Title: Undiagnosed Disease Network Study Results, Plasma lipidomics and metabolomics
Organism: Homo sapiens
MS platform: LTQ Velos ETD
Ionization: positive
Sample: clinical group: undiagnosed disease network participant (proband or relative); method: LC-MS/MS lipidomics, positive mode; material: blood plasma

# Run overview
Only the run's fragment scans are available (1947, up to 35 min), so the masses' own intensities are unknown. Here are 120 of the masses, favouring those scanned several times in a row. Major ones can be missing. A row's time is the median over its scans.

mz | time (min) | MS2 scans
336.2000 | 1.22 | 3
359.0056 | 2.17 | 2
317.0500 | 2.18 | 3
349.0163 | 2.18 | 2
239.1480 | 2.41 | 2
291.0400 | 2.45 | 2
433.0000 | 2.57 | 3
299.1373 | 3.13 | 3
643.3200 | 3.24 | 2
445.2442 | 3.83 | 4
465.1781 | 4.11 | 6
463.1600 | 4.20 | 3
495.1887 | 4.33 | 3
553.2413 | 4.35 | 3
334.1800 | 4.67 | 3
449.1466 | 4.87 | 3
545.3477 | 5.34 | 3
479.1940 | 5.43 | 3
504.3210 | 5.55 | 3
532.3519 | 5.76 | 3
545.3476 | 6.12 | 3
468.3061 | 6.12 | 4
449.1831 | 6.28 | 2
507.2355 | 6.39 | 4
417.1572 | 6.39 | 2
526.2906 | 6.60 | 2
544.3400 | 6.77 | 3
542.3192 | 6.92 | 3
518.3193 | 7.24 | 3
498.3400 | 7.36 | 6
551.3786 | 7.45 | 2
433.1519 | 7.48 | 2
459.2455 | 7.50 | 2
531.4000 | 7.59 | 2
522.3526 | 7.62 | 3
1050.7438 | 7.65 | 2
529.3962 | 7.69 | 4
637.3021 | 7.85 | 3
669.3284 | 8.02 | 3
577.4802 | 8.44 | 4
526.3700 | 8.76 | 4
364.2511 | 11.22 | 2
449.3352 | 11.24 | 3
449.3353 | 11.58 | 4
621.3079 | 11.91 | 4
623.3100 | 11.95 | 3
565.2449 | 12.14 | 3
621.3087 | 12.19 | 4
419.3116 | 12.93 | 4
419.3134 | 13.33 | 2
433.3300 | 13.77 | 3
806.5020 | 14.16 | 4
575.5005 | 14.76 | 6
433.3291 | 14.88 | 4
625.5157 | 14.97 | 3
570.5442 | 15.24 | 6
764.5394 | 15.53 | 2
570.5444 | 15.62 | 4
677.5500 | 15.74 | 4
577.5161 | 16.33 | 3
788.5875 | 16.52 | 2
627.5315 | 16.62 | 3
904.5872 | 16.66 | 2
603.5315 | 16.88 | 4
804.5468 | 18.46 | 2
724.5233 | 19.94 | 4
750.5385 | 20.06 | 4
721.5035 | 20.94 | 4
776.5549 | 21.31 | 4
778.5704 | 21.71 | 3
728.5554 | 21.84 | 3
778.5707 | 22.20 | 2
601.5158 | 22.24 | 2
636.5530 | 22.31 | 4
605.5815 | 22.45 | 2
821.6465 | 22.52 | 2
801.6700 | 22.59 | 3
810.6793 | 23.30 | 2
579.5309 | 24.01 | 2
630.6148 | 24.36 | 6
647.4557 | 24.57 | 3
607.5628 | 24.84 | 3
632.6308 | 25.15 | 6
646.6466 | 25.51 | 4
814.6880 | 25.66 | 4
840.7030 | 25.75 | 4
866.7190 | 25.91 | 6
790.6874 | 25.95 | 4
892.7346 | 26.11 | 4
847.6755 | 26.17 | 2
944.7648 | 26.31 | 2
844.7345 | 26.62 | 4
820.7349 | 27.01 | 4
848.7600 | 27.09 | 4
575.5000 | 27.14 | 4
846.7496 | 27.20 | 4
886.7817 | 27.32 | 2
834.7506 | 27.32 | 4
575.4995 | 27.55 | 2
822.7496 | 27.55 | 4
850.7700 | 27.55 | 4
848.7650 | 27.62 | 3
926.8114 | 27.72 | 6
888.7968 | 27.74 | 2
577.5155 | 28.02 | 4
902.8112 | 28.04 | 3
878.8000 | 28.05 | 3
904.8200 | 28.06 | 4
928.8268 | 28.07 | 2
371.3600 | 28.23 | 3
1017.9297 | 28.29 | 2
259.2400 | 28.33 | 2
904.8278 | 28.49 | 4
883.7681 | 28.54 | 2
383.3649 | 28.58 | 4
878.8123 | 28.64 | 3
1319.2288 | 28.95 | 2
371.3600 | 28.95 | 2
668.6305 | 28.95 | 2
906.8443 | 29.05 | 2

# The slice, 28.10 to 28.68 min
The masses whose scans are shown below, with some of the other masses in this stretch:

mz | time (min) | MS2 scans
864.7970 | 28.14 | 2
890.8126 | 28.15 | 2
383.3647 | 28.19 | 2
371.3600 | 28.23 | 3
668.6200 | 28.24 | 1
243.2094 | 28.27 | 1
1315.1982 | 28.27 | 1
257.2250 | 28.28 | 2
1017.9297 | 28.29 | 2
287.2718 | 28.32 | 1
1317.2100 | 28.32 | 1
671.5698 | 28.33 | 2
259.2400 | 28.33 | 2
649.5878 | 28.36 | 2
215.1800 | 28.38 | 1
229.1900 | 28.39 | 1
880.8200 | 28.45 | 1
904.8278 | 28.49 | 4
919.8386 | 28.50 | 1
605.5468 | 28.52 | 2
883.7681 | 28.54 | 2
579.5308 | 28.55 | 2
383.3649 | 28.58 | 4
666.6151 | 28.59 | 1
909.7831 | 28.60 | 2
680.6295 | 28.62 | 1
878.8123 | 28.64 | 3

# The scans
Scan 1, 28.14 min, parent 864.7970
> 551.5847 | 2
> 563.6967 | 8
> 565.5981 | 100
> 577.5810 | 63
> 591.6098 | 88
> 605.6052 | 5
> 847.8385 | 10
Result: Ion formula C54H106NO6+; adduct and structure open. This scan alone may not settle the call.

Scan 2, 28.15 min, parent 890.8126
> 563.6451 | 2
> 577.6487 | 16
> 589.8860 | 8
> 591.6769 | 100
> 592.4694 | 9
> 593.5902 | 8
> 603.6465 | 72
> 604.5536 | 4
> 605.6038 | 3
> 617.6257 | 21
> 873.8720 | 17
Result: Ion formula probably C56H108NO6+.
Assigned peaks: 591.6769 = C42H87+

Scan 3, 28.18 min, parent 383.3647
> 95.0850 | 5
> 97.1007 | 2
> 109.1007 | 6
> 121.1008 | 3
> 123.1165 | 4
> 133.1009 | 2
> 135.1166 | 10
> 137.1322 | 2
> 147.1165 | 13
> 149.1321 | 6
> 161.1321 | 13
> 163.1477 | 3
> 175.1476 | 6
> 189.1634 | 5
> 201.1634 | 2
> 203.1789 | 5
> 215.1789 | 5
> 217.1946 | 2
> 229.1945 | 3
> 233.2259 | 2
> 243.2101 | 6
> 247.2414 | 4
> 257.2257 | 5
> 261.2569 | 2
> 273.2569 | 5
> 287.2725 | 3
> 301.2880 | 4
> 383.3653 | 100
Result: Ion formula C28H47+; adduct and structure open. Likely class: Steroids and steroid derivatives.
Assigned peaks: 95.0850 = C7H11+; 97.1007 = C7H13+; 109.1007 = C8H13+; 121.1008 = C9H13+; 123.1165 = C9H15+; 133.1009 = C10H13+; 135.1166 = C10H15+; 137.1322 = C10H17+; 147.1165 = C11H15+; 149.1321 = C11H17+; 161.1321 = C12H17+; 163.1477 = C12H19+; 175.1476 = C13H19+; 189.1634 = C14H21+; 201.1634 = C15H21+; 203.1789 = C15H23+; 215.1789 = C16H23+; 217.1946 = C16H25+; 229.1945 = C17H25+; 233.2259 = C17H29+; 243.2101 = C18H27+; 247.2414 = C18H31+; 257.2257 = C19H29+; 261.2569 = C19H33+; 273.2569 = C20H33+; 287.2725 = C21H35+ (loss of C7H12); 301.2880 = C22H37+ (loss of C6H10); 383.3653 = C28H47+ (precursor)

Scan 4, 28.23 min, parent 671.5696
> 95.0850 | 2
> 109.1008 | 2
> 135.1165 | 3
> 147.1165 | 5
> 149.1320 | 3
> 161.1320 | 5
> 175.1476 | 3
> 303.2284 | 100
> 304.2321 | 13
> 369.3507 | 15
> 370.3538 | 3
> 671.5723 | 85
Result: A weak lead: CE 18:2, C45H76O2, [M+Na]+.
Assigned peaks: 147.1165 = C11H15+; 161.1320 = C12H17+; 303.2284 = C18H32NaO2+; 369.3507 = C27H45+; 671.5723 = C45H76NaO2+ (precursor)

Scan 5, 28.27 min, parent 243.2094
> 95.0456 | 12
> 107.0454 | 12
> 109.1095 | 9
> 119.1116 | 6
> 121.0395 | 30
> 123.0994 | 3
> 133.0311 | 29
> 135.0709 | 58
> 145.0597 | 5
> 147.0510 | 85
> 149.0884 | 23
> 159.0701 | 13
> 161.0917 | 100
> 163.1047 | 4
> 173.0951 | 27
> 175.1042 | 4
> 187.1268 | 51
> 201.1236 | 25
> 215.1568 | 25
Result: Ion formula C18H27+; adduct and structure open. This scan alone may not settle the call. Some main peaks are unassigned, so the spectrum may be mixed.

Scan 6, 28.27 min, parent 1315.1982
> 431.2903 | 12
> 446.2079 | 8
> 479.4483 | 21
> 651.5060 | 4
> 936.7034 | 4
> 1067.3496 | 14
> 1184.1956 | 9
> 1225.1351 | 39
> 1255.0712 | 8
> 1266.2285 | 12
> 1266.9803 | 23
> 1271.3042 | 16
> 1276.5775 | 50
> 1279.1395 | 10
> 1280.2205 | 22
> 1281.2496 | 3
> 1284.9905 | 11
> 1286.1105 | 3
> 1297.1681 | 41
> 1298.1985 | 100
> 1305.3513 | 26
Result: A weak lead: CE 18:2, C45H76O2, [2M+NH4]+. Another ion of the same compound would help confirm this.
Assigned peaks: 479.4483 = C34H57N+•; 1225.1351 = C86H146NO2+ (loss of C4H10O2); 1297.1681 = C90H152O4+•; 1298.1985 = C90H155NO3+•

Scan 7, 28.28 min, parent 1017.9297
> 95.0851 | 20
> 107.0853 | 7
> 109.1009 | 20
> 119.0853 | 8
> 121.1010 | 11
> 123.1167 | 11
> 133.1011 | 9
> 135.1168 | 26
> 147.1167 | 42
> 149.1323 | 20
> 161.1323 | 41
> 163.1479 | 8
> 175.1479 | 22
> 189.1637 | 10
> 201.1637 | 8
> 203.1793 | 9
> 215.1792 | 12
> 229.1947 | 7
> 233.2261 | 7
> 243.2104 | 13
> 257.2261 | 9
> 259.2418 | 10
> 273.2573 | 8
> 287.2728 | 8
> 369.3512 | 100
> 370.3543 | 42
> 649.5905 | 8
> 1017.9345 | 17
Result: Low-mass fragments fit 163.1479 C12H19+, 161.1323 C12H17+, 149.1323 C11H17+, 147.1167 C11H15+, 135.1168 C10H15+, 133.1011 C10H13+, 123.1167 C9H15+, 121.1010 C9H13+, 119.0853 C9H11+, 109.1009 C8H13+, 107.0853 C8H11+, 95.0851 C7H11+.

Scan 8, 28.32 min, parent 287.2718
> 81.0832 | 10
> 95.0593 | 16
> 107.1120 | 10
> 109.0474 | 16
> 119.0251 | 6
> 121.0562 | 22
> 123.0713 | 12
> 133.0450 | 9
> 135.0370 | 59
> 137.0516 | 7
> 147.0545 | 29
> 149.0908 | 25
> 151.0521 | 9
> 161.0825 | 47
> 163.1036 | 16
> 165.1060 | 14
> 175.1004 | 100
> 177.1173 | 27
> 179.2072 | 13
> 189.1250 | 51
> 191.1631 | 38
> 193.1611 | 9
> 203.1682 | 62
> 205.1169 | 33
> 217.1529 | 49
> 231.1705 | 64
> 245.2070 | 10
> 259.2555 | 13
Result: Ion formula C21H35+; adduct and structure open. This scan alone may not settle the call. Some main peaks are unassigned, so the spectrum may be mixed.

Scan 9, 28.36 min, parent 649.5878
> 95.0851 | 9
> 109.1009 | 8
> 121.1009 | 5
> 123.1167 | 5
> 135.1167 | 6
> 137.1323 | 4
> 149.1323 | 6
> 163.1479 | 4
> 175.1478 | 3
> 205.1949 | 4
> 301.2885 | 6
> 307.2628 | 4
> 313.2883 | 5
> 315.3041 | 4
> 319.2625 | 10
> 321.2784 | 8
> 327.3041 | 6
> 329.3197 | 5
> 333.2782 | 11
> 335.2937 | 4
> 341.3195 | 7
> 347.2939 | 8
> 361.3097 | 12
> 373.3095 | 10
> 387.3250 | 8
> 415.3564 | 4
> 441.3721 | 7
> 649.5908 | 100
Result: Appears at about the same time as scan 4, and together they fit one molecule, C45H76O2, as [M+Na]+ there and [M+H]+ here. The ion is then C45H77O2+.
Assigned peaks: 95.0851 = C7H11+; 109.1009 = C8H13+; 121.1009 = C9H13+; 123.1167 = C9H15+; 135.1167 = C10H15+; 137.1323 = C10H17+; 149.1323 = C11H17+; 163.1479 = C12H19+; 175.1478 = C13H19+; 205.1949 = C15H25+; 301.2885 = C22H37+; 307.2628 = C20H35O2+; 313.2883 = C23H37+; 315.3041 = C23H39+; 319.2625 = C21H35O2+; 321.2784 = C21H37O2+; 327.3041 = C24H39+; 329.3197 = C24H41+; 333.2782 = C22H37O2+; 335.2937 = C22H39O2+; 341.3195 = C25H41+; 347.2939 = C23H39O2+; 361.3097 = C24H41O2+; 373.3095 = C25H41O2+; 387.3250 = C26H43O2+; 415.3564 = C28H47O2+; 441.3721 = C30H49O2+; 649.5908 = C45H77O2+ (precursor)

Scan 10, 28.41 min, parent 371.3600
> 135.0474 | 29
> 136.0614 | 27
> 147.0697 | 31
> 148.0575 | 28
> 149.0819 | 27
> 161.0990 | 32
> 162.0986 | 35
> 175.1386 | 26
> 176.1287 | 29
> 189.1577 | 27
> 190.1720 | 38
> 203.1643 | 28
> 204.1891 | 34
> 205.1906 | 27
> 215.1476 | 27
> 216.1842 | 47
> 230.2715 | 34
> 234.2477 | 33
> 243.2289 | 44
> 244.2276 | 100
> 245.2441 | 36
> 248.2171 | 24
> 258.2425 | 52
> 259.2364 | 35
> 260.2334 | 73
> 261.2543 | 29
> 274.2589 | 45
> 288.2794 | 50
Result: Low-mass fragments fit 149.0819 C7H9N4+, 136.0614 C5H6N5+. Commonly read as 136.0614 (protonated adenine), though other structures fit.

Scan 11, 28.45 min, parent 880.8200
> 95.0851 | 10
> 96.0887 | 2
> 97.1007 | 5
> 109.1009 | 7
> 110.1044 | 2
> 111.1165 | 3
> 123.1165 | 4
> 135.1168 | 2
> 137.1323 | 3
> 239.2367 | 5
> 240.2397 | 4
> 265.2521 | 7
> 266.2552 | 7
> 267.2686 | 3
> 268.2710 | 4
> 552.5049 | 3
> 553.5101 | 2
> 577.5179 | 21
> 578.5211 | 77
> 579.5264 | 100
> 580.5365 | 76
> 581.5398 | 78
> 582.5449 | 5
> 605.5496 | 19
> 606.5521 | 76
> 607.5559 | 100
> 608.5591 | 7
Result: Ion formula C55H108NO6+; adduct and structure open. What was isolated is the M+2 isotope of that ion.

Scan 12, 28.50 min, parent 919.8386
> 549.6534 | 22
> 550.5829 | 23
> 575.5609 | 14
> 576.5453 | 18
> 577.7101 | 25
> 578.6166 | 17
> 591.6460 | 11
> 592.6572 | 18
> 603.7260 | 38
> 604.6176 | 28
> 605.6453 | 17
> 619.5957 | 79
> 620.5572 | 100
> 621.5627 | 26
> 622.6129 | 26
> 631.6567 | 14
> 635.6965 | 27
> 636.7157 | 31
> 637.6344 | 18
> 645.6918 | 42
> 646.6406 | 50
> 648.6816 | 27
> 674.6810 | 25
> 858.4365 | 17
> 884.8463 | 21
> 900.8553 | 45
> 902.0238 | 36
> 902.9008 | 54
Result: Ion formula probably C57H111N2O6+. Another ion of the same compound would help confirm this.

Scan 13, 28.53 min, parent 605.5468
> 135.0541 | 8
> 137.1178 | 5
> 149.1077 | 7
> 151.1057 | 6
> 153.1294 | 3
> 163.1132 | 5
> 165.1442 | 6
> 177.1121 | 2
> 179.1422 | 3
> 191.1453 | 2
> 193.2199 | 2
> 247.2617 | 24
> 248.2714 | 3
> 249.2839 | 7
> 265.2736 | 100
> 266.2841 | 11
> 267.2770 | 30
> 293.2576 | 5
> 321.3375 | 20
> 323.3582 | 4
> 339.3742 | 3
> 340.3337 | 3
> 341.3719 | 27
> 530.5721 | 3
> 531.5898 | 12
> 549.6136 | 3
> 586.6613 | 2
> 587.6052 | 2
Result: Ion formula C39H73O4+; adduct and structure open. This scan alone may not settle the call.

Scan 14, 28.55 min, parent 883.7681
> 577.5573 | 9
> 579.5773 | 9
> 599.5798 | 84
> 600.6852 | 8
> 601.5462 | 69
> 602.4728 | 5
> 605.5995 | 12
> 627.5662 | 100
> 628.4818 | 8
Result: Ion formula C55H104NaO6+; adduct and structure open. This scan alone may not settle the call.

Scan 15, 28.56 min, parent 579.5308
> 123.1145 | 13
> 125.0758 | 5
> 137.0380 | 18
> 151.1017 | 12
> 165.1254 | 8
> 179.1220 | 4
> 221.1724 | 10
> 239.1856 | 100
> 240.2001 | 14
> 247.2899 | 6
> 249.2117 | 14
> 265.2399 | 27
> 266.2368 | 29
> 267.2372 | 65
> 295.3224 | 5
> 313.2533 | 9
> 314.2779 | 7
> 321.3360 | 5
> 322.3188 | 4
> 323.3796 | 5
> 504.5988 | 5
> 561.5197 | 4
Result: Ion formula C37H71O4+; adduct and structure open. This scan alone may not settle the call.

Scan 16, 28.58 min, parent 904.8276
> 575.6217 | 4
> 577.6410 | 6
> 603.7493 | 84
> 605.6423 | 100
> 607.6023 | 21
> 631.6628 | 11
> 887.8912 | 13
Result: Ion formula C57H110NO6+; adduct and structure open. This scan alone may not settle the call.

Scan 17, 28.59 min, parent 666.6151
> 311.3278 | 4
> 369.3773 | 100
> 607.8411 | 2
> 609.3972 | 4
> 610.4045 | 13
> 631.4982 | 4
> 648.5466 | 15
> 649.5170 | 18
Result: Ion formula C45H80NO2+; adduct and structure open. This scan alone may not settle the call. Some main peaks are unassigned, so the spectrum may be mixed.

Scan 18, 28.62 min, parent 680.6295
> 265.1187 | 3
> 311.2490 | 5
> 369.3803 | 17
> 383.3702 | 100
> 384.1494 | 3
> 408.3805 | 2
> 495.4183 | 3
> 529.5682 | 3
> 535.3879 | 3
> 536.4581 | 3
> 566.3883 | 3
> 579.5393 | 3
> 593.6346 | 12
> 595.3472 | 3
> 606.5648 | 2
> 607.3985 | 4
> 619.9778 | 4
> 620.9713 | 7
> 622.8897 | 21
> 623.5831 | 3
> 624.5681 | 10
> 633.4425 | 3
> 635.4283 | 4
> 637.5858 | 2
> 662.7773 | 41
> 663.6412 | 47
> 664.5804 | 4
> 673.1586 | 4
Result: Ion formula probably C46H82NO2+.

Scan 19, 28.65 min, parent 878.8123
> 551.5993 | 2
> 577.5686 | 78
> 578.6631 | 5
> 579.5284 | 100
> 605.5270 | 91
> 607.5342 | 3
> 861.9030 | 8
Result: Ion formula C55H108NO6+; adduct and structure open. This scan alone may not settle the call. Some main peaks are unassigned, so the spectrum may be mixed.

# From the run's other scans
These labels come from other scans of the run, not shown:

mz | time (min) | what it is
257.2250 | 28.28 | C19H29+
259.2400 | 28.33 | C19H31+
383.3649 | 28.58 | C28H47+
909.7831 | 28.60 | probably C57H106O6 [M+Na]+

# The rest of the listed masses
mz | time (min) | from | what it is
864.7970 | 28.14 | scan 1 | probably C54H106NO6+
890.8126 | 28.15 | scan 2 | tentatively C56H108NO6+
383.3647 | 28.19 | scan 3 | C28H47+
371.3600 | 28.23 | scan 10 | unknown
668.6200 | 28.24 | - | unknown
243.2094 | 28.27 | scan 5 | probably C18H27+ (the spectrum may be mixed)
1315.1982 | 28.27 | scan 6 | tentatively CE 18:2, C45H76O2 [2M+NH4]+
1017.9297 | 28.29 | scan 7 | unknown
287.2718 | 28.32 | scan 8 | probably C21H35+ (the spectrum may be mixed)
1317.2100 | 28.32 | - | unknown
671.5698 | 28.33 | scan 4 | tentatively CE 18:2, C45H76O2 [M+Na]+
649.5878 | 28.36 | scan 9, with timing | probably [M+H]+ of the molecule that gives 671.5698 (tentatively CE 18:2)
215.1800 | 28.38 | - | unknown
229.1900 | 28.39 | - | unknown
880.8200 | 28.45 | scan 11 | perhaps an isotope peak of C55H108NO6+
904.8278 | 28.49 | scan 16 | probably C57H110NO6+
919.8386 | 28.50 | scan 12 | tentatively C57H111N2O6+
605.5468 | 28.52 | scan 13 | probably C39H73O4+
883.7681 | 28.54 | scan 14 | probably C55H104NaO6+
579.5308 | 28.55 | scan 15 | probably C37H71O4+
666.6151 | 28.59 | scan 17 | probably C45H80NO2+ (the spectrum may be mixed)
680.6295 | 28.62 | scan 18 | tentatively C46H82NO2+
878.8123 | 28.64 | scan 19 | probably C55H108NO6+ (the spectrum may be mixed)

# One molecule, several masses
- At 28.33 min, 2 masses probably come from one molecule, tentatively CE 18:2 (C45H76O2): 671.5698 [M+Na]+ and 649.5878 [M+H]+.